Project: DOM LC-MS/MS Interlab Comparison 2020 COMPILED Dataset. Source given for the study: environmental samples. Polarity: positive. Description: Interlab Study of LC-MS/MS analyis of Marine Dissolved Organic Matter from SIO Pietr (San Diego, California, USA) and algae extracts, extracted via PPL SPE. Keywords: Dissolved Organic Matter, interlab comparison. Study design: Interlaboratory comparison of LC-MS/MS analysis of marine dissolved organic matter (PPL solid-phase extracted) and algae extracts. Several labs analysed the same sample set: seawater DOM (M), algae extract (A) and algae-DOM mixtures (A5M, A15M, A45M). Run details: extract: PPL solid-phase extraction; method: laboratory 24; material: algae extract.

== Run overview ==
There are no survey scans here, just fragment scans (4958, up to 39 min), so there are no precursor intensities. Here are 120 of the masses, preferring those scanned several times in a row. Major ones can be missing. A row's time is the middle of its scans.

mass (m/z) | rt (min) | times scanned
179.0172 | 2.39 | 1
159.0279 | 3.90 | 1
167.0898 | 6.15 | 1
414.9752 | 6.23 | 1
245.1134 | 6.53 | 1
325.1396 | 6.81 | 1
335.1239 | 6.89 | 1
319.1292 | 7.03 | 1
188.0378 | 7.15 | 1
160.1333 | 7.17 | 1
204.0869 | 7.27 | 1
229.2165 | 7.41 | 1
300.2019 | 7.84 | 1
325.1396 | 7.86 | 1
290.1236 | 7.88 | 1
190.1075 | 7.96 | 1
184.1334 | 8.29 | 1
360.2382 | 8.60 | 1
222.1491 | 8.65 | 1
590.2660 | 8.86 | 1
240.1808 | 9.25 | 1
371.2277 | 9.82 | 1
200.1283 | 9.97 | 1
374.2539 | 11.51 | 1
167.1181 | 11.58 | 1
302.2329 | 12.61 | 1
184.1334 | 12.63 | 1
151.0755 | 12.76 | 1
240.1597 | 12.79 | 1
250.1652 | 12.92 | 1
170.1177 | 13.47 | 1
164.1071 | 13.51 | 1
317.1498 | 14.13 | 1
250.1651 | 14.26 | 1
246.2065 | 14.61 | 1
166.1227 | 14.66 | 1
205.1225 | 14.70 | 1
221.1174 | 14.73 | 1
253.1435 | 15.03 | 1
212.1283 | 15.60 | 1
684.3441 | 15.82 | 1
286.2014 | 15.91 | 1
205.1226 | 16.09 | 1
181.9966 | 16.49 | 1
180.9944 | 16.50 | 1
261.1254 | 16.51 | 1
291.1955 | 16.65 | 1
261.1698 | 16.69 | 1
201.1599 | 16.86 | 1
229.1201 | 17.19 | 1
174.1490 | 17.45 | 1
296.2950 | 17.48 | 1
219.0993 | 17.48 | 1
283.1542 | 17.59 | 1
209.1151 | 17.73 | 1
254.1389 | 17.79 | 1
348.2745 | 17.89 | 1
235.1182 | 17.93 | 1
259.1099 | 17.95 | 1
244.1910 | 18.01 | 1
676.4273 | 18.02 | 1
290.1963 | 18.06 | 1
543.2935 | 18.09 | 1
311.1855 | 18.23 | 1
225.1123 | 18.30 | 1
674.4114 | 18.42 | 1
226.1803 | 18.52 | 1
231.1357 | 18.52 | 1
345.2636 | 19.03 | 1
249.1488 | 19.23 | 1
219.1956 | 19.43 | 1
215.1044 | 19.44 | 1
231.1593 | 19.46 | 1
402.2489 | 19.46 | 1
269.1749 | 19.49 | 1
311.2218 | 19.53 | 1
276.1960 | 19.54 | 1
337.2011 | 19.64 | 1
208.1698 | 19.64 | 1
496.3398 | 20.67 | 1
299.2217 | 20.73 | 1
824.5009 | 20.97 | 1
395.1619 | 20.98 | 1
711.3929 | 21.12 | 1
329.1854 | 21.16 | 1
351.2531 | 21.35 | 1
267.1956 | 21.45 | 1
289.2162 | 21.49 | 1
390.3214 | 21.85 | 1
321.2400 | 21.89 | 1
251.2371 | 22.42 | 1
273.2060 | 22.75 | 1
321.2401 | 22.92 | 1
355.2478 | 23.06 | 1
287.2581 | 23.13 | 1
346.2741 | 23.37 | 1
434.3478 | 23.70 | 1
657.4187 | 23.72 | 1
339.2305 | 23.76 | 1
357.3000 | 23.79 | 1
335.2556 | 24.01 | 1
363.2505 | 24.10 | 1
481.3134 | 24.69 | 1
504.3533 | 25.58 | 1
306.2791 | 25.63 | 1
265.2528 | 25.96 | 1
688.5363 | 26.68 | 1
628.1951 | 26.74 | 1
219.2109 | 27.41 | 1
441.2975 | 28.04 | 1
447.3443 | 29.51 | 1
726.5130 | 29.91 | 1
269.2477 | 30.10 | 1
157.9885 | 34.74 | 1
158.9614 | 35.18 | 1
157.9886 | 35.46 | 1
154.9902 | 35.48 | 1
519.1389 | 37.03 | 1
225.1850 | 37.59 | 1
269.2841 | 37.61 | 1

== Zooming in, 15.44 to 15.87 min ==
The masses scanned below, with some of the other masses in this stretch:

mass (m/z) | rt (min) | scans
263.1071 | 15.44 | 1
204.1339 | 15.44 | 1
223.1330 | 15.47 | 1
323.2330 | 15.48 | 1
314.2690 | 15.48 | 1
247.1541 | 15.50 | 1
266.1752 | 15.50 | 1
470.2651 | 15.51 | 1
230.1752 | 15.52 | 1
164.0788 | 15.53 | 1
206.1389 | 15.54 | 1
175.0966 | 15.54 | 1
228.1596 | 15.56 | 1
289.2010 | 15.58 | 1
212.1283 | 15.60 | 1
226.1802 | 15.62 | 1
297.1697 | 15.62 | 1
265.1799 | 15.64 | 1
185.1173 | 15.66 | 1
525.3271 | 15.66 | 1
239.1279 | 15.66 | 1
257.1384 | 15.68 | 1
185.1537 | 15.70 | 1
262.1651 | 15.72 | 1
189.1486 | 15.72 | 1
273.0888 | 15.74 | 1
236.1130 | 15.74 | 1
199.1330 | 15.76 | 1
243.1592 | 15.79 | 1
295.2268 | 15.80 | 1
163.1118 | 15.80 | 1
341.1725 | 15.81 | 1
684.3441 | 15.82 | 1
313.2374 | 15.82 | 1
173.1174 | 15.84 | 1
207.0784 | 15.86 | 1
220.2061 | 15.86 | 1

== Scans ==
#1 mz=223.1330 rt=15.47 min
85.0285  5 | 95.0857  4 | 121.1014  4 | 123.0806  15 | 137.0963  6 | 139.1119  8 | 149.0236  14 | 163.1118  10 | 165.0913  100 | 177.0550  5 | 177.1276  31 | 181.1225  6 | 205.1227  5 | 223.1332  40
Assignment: Ion C13H19O3+, likely [M+H]+ of C13H18O3; structure open.
Fragment ions:
85.0285 = C4H5O2+
123.0806 = C8H11O+
137.0963 = C9H13O+
139.1119 = C9H15O+
163.1118 = C11H15O+
165.0913 = C10H13O2+
177.1276 = C12H17O+
181.1225 = C11H17O2+
205.1227 = C13H17O2+
223.1332 = precursor

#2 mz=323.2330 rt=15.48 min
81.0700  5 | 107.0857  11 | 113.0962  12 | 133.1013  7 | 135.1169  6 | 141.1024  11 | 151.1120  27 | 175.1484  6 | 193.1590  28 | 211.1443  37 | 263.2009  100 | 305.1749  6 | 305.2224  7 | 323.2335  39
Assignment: Ion C18H31N2O3+, likely [M+H]+ of C18H30N2O3; structure open.
Fragment ions:
81.0700 = C6H9+
107.0857 = C8H11+
113.0962 = C7H13O+
133.1013 = C10H13+
135.1169 = C10H15+
141.1024 = C7H13N2O+
151.1120 = C10H15O+
175.1484 = C13H19+
193.1590 = C13H21O+
211.1443 = C11H19N2O2+
263.2009 = C17H27O2+
305.2224 = C18H29N2O2+
323.2335 = precursor

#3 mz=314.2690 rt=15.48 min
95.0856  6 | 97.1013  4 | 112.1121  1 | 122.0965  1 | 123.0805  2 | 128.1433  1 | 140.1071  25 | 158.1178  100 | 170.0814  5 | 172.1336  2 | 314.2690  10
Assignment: Ion formula C18H36NO3+; adduct and structure open.
Fragment ions:
95.0856 = C7H11+
140.1071 = C8H14NO+
158.1178 = C8H16NO2+
314.2690 = precursor

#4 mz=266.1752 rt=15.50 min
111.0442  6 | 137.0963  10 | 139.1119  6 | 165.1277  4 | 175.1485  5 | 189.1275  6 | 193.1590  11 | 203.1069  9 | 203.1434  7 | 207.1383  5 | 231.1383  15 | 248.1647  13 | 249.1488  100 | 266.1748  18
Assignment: Ion formula C15H24NO3+; adduct and structure open.
Fragment ions:
111.0442 = C6H7O2+
137.0963 = C9H13O+
139.1119 = C9H15O+
175.1485 = C13H19+
189.1275 = C13H17O+
193.1590 = C13H21O+
203.1069 = C13H15O2+
203.1434 = C14H19O+
207.1383 = C13H19O2+
231.1383 = C15H19O2+
248.1647 = C15H22NO2+
249.1488 = C15H21O3+
266.1748 = precursor

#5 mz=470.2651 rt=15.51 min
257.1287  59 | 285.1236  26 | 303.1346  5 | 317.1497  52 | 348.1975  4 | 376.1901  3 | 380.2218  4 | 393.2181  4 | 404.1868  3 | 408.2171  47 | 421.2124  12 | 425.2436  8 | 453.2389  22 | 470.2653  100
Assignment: Ion formula C26H36N3O5+; adduct and structure open.
Fragment ions:
257.1287 = C15H17N2O2+
285.1236 = C16H17N2O3+
303.1346 = C16H19N2O4+
317.1497 = C17H21N2O4+
376.1901 = C24H26NO3+
380.2218 = C24H30NO3+
393.2181 = C24H29N2O3+
408.2171 = C25H30NO4+
421.2124 = C25H29N2O4+
425.2436 = C25H33N2O4+
453.2389 = C26H33N2O5+
470.2653 = precursor

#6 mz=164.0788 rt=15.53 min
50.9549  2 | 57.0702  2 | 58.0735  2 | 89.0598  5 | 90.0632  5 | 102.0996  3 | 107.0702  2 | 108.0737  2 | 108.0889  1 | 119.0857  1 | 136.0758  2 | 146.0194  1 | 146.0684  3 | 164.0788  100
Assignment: Ion formula C10H11O2+; adduct and structure open. What was isolated is the M+1 isotope of that ion.

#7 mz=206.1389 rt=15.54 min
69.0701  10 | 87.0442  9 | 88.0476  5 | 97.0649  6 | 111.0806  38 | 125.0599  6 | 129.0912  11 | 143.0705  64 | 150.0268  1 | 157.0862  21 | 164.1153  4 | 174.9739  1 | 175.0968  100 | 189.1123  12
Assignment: Ion C9H20NO4+, likely [M+NH4]+ of C9H16O4; structure open.
Fragment ions:
69.0701 = C5H9+
87.0442 = C4H7O2+
97.0649 = C6H9O+
111.0806 = C7H11O+
125.0599 = C7H9O2+
129.0912 = C7H13O2+
143.0705 = C7H11O3+
157.0862 = C8H13O3+
175.0968 = C8H15O4+
189.1123 = C9H17O4+
Structure candidates for C9H16O4 [M+NH4]+, most likely first:
Dimethyl pimelate, COC(=O)CCCCCC(=O)OC (0.07)
Azelaic acid, O=C(O)CCCCCCCC(=O)O (0.04)
dimethyl 2-butylpropanedioate, CCCCC(C(=O)OC)C(=O)OC (0.03)
something else (0.86)

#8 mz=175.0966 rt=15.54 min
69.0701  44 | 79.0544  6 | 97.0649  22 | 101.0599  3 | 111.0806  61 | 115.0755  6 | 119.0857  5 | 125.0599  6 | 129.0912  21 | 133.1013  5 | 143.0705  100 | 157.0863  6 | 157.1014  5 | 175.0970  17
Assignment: Ion formula C8H15O4+; adduct and structure open.
Fragment ions:
69.0701 = C5H9+
79.0544 = C6H7+
97.0649 = C6H9O+
111.0806 = C7H11O+
115.0755 = C6H11O2+
125.0599 = C7H9O2+
129.0912 = C7H13O2+
143.0705 = C7H11O3+
157.0863 = C8H13O3+
175.0970 = precursor

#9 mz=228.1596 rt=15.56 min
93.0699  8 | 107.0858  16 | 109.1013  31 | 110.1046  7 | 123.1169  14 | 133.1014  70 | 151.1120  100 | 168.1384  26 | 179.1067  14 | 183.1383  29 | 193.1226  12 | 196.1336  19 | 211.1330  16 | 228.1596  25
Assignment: Ion formula C12H22NO3+; adduct and structure open.
Fragment ions:
93.0699 = C7H9+
107.0858 = C8H11+
109.1013 = C8H13+
123.1169 = C9H15+
133.1014 = C10H13+
151.1120 = C10H15O+
168.1384 = C10H18NO+
179.1067 = C11H15O2+
183.1383 = C11H19O2+
193.1226 = C12H17O2+
196.1336 = C11H18NO2+
211.1330 = C12H19O3+
228.1596 = precursor

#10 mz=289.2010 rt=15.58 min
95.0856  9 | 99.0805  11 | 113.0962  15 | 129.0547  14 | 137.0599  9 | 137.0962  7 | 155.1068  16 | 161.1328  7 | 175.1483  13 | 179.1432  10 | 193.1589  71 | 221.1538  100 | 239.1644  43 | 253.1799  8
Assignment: Ion C15H29O5+, likely [M+H]+ of C15H28O5; structure open.
Fragment ions:
95.0856 = C7H11+
99.0805 = C6H11O+
113.0962 = C7H13O+
129.0547 = C6H9O3+
137.0599 = C8H9O2+
137.0962 = C9H13O+
155.1068 = C9H15O2+
161.1328 = C12H17+
175.1483 = C13H19+
179.1432 = C12H19O+
193.1589 = C13H21O+
221.1538 = C14H21O2+
239.1644 = C14H23O3+
253.1799 = C15H25O3+

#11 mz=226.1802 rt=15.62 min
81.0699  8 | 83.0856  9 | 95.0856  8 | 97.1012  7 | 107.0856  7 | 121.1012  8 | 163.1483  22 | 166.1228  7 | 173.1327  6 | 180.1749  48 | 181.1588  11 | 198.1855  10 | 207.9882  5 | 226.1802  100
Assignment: Ion formula C13H24NO2+; adduct and structure open.
Fragment ions:
81.0699 = C6H9+
83.0856 = C6H11+
95.0856 = C7H11+
97.1012 = C7H13+
107.0856 = C8H11+
163.1483 = C12H19+
166.1228 = C10H16NO+
173.1327 = C13H17+
180.1749 = C12H22N+
181.1588 = C12H21O+
198.1855 = C12H24NO+
226.1802 = precursor

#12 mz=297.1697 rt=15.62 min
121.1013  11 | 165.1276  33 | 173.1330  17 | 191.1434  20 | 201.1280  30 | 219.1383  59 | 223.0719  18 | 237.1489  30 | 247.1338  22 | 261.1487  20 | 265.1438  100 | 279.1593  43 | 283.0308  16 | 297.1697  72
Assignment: Ion C16H25O5+, likely [M+H]+ of C16H24O5; structure open.
Fragment ions:
165.1276 = C11H17O+
173.1330 = C13H17+
191.1434 = C13H19O+
201.1280 = C14H17O+
219.1383 = C14H19O2+
237.1489 = C14H21O3+
247.1338 = C15H19O3+
261.1487 = C16H21O3+
265.1438 = C15H21O4+
279.1593 = C16H23O4+
297.1697 = precursor

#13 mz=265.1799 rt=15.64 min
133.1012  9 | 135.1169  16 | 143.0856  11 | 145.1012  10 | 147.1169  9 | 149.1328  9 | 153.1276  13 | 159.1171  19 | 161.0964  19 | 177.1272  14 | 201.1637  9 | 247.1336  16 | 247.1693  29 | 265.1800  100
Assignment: Ion formula C16H25O3+; adduct and structure open.
Fragment ions:
133.1012 = C10H13+
135.1169 = C10H15+
143.0856 = C11H11+
145.1012 = C11H13+
147.1169 = C11H15+
149.1328 = C11H17+
153.1276 = C10H17O+
159.1171 = C12H15+
161.0964 = C11H13O+
177.1272 = C12H17O+
201.1637 = C15H21+
247.1693 = C16H23O2+
265.1800 = precursor

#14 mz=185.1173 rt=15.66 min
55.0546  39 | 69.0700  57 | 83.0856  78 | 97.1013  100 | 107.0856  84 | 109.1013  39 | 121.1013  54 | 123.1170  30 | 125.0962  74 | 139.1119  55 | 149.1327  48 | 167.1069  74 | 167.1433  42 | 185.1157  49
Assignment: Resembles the [M+H-H2O]+ spectrum of FA 13:1;O2 (m/z 227.1642); the precursor differs by -C3H6. 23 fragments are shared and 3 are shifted. That gives C10H17O3+. Treat the relationship as a lead only.
Fragment ions:
55.0546 = C4H7+
69.0700 = C5H9+
83.0856 = C6H11+
97.1013 = C7H13+
107.0856 = C8H11+
109.1013 = C8H13+
123.1170 = C9H15+
125.0962 = C8H13O+
139.1119 = C9H15O+
185.1157 = precursor

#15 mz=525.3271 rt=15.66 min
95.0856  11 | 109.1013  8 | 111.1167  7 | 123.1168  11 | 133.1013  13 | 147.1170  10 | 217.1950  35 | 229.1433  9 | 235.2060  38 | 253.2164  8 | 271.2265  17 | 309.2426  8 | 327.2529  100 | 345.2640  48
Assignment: A weak lead: MGMG 16:0;O2, C25H48O11, [M+H]+.
Fragment ions:
95.0856 = C7H11+
109.1013 = C8H13+
111.1167 = C8H15+
123.1168 = C9H15+
133.1013 = C10H13+
147.1170 = C11H15+
217.1950 = C16H25+
229.1433 = C12H21O4+
235.2060 = C16H27O+
253.2164 = C16H29O2+
271.2265 = C16H31O3+
327.2529 = C19H35O4+
345.2640 = C19H37O5+

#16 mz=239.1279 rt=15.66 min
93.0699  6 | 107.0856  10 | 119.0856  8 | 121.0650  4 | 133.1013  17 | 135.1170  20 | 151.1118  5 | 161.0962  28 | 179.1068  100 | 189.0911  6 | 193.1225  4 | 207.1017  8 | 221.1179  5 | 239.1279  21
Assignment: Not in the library, but it fragments like Loliolide (CC1(C)CC(O)CC2(C)OC(=O)C=C12) offset by +42.0106 = +C2H2O. 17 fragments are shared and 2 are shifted. So [M+H]+ of C13H18O4. Probably an acetyl group added; the site is not known. Treat the relationship as a lead only.
Fragment ions:
93.0699 = C7H9+
107.0856 = C8H11+
119.0856 = C9H11+
121.0650 = C8H9O+
133.1013 = C10H13+
135.1170 = C10H15+
151.1118 = C10H15O+
161.0962 = C11H13O+
179.1068 = C11H15O2+
193.1225 = C12H17O2+
221.1179 = C13H17O3+
239.1279 = precursor

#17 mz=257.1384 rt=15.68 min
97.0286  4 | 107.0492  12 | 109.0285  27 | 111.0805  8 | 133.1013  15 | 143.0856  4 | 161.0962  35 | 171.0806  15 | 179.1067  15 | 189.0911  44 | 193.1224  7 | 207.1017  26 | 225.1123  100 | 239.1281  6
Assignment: Ion C13H21O5+, likely [M+H]+ of C13H20O5; structure open.
Fragment ions:
97.0286 = C5H5O2+
107.0492 = C7H7O+
109.0285 = C6H5O2+
111.0805 = C7H11O+
133.1013 = C10H13+
143.0856 = C11H11+
161.0962 = C11H13O+
171.0806 = C12H11O+
179.1067 = C11H15O2+
189.0911 = C12H13O2+
193.1224 = C12H17O2+
207.1017 = C12H15O3+
225.1123 = C12H17O4+
239.1281 = C13H19O4+

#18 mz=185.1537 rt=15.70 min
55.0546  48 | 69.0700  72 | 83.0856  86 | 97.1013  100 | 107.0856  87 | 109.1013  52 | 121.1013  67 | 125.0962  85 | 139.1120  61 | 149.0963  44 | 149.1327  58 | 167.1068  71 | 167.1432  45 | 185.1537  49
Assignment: Level 3: related to the [M+H]+ ion of 5-Dodecanolide, CCCCCCCC1CCCC(=O)O1, with -CH2 (-14.0157 Da). 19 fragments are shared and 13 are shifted. Formula C11H20O2, [M+H]+. Likely change: one CH2 fewer (demethylated form or lower homolog). Treat the relationship as a lead only.
Fragment ions:
55.0546 = C4H7+
69.0700 = C5H9+
83.0856 = C6H11+
97.1013 = C7H13+
107.0856 = C8H11+
109.1013 = C8H13+
125.0962 = C8H13O+
139.1120 = C9H15O+
149.1327 = C11H17+
167.1432 = C11H19O+
185.1537 = precursor

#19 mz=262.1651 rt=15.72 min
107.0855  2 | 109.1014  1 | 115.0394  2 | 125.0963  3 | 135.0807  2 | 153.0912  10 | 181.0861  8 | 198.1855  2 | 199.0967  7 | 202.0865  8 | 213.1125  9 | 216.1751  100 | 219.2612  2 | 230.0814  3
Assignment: Ion formula C12H24NO5+; adduct and structure open. This scan alone may not settle the call. Some main peaks are unassigned, so the spectrum may be mixed.

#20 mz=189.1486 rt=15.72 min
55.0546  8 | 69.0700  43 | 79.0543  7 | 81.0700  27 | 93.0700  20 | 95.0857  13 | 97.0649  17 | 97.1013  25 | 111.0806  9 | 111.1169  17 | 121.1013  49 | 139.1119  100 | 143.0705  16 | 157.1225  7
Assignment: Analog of 10-Methoxy-10-oxodecanoic acid (COC(=O)CCCCCCCCC(=O)O); mass difference -27.9949, -CO. 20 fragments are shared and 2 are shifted. That gives C10H20O3 ([M+H]+). The formula is firmer than the structure.
Fragment ions:
55.0546 = C4H7+
69.0700 = C5H9+
79.0543 = C6H7+
81.0700 = C6H9+
93.0700 = C7H9+
95.0857 = C7H11+
97.0649 = C6H9O+
97.1013 = C7H13+
111.1169 = C8H15+
139.1119 = C9H15O+
157.1225 = C9H17O2+

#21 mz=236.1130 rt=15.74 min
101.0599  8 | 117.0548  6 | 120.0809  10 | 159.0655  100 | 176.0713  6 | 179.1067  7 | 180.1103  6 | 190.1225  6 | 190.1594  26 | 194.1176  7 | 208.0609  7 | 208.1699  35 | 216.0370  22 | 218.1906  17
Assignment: Ion formula probably C9H18NO6+.
Fragment ions:
101.0599 = C5H9O2+
117.0548 = C5H9O3+
159.0655 = C7H11O4+
Structure candidates for C9H14O6 [M+NH4]+, most likely first:
triacetin, CC(=O)OCC(COC(C)=O)OC(C)=O (0.43)
something else (0.57)

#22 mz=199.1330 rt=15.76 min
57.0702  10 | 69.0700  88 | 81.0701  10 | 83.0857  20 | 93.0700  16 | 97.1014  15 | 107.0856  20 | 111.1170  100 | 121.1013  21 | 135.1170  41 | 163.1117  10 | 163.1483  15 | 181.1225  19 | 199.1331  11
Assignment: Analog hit: 10-Hydroxydecanoic acid | O=C(O)CCCCCCCCCO | [M+H-H2O]+ | delta +27.9949 | +CO. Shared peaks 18, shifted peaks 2. That gives C11H19O3+. Treat the relationship as a lead only.
Fragment ions:
57.0702 = C4H9+
69.0700 = C5H9+
81.0701 = C6H9+
83.0857 = C6H11+
93.0700 = C7H9+
107.0856 = C8H11+
111.1170 = C8H15+
135.1170 = C10H15+
163.1117 = C11H15O+
181.1225 = C11H17O2+
199.1331 = precursor

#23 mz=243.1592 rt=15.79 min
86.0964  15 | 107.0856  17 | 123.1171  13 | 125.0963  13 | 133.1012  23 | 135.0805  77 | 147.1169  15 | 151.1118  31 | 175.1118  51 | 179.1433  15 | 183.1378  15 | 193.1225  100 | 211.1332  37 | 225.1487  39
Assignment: Formula only (level 4): C13H22O4, [M+H]+.
Fragment ions:
107.0856 = C8H11+
123.1171 = C9H15+
125.0963 = C8H13O+
133.1012 = C10H13+
147.1169 = C11H15+
151.1118 = C10H15O+
175.1118 = C12H15O+
179.1433 = C12H19O+
183.1378 = C11H19O2+
193.1225 = C12H17O2+
211.1332 = C12H19O3+
225.1487 = C13H21O3+

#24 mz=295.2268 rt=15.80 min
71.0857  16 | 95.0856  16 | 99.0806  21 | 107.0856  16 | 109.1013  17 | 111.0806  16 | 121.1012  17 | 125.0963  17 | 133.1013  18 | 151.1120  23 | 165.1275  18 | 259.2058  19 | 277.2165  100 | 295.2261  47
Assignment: Ion formula C18H31O3+; adduct and structure open.
Fragment ions:
71.0857 = C5H11+
95.0856 = C7H11+
99.0806 = C6H11O+
107.0856 = C8H11+
109.1013 = C8H13+
111.0806 = C7H11O+
125.0963 = C8H13O+
133.1013 = C10H13+
151.1120 = C10H15O+
165.1275 = C11H17O+
259.2058 = C18H27O+
277.2165 = C18H29O2+
295.2261 = precursor

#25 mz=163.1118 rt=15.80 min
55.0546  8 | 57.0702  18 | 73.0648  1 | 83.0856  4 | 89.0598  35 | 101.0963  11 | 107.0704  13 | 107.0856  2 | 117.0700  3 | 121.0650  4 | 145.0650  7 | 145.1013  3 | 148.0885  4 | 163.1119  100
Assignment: Ion formula C11H15O+; adduct and structure open. Possibly formed in the source.

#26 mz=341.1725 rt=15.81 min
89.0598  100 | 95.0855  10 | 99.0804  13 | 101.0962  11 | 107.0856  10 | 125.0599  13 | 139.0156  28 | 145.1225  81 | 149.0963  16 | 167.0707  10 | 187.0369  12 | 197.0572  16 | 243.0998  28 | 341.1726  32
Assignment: Ion formula probably C14H30O7P+.
Fragment ions:
89.0598 = C4H9O2+
95.0855 = C7H11+
99.0804 = C6H11O+
101.0962 = C6H13O+
107.0856 = C8H11+
125.0599 = C7H9O2+
139.0156 = C3H8O4P+
145.1225 = C8H17O2+
149.0963 = C10H13O+
167.0707 = C9H11O3+
187.0369 = C4H12O6P+
197.0572 = C6H14O5P+
243.0998 = C8H20O6P+
341.1726 = precursor

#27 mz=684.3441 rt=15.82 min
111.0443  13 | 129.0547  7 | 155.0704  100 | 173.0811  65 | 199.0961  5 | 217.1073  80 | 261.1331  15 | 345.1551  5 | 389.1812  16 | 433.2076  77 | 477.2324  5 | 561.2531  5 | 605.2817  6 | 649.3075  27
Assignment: Ion C30H54NO16+, likely [M+NH4]+ of C30H50O16; structure open.
Fragment ions:
111.0443 = C6H7O2+
129.0547 = C6H9O3+
155.0704 = C8H11O3+
173.0811 = C8H13O4+
199.0961 = C10H15O4+
217.1073 = C10H17O5+
261.1331 = C12H21O6+
345.1551 = C16H25O8+
389.1812 = C18H29O9+
433.2076 = C20H33O10+
477.2324 = C22H37O11+
605.2817 = C28H45O14+
649.3075 = C30H49O15+

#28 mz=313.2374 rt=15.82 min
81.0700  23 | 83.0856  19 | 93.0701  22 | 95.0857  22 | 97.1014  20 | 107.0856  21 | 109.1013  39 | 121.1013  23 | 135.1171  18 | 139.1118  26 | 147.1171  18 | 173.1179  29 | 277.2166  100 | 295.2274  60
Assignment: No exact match. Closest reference: FA 18:2;O3 ([M+H-H2O]+ 311.2217), shifted by +2.0157 (+H2). 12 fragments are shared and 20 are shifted. That gives C18H33O4+. Reads as two more hydrogens (a reduced form). The scaffold is a hypothesis.
Fragment ions:
81.0700 = C6H9+
83.0856 = C6H11+
93.0701 = C7H9+
95.0857 = C7H11+
97.1014 = C7H13+
107.0856 = C8H11+
109.1013 = C8H13+
135.1171 = C10H15+
139.1118 = C9H15O+
147.1171 = C11H15+
277.2166 = C18H29O2+
295.2274 = C18H31O3+

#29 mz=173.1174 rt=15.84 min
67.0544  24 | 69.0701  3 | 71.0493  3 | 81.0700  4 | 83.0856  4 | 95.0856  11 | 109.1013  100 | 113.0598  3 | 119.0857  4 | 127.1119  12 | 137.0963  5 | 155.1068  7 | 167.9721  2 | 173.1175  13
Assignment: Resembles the [M+H]+ spectrum of FA 9:2 (m/z 155.1067); the precursor differs by +H2O. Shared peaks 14, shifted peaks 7. That gives C9H17O3+. Most simply water added: a hydrated form, or a less dehydrated ion of the same compound, position undetermined. The formula is firmer than the structure.
Fragment ions:
67.0544 = C5H7+
69.0701 = C5H9+
71.0493 = C4H7O+
81.0700 = C6H9+
83.0856 = C6H11+
95.0856 = C7H11+
109.1013 = C8H13+
113.0598 = C6H9O2+
119.0857 = C9H11+
127.1119 = C8H15O+
137.0963 = C9H13O+
155.1068 = C9H15O2+
173.1175 = precursor

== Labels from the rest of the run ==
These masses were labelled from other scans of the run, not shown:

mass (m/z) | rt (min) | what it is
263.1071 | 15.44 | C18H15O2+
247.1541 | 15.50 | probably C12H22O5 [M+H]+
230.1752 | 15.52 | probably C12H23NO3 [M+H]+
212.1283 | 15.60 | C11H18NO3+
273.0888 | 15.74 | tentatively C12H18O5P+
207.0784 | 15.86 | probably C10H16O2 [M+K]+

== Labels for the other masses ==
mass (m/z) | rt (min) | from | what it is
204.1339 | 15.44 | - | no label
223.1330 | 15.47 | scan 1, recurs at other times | probably C13H18O3 [M+H]+ (perhaps background, or a peak's tail)
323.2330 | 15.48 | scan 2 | probably C18H30N2O3 [M+H]+
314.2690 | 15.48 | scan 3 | C18H36NO3+
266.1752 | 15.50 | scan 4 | C15H24NO3+
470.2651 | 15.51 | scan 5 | C26H36N3O5+
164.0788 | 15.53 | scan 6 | perhaps an isotope peak of C10H11O2+
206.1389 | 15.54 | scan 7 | probably C9H16O4 [M+NH4]+
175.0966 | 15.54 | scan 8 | C8H15O4+
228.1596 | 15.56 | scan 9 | C12H22NO3+
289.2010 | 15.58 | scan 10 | probably C15H28O5 [M+H]+
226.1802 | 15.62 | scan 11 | C13H24NO2+
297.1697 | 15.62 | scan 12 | probably C16H24O5 [M+H]+
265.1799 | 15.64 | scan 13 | C16H25O3+
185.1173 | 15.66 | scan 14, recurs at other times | C10H17O3+ (perhaps background, or a peak's tail)
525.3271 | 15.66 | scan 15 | tentatively MGMG 16:0;O2, C25H48O11 [M+H]+
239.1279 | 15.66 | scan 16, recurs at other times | probably C13H18O4 [M+H]+ (perhaps background, or a peak's tail)
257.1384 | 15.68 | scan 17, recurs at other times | probably C13H20O5 [M+H]+ (perhaps background, or a peak's tail)
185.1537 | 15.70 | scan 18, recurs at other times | probably C11H20O2 [M+H]+ (perhaps background, or a peak's tail)
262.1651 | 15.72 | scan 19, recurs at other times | probably C12H24NO5+ (the spectrum may be mixed) (perhaps background, or a peak's tail)
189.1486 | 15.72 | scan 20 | probably C10H20O3 [M+H]+
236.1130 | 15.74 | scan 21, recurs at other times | tentatively C9H18NO6+ (perhaps background, or a peak's tail)
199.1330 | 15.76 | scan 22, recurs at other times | C11H19O3+ (perhaps background, or a peak's tail)
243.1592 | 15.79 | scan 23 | probably C13H22O4 [M+H]+
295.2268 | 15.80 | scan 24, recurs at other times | C18H31O3+ (perhaps background, or a peak's tail)
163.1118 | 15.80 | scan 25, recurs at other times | probably C11H15O+ (perhaps background, or a peak's tail)
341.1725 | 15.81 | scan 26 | tentatively C14H30O7P+
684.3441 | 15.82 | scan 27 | probably C30H50O16 [M+NH4]+
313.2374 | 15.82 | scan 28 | C18H33O4+
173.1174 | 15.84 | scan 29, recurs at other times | C9H17O3+ (perhaps background, or a peak's tail)
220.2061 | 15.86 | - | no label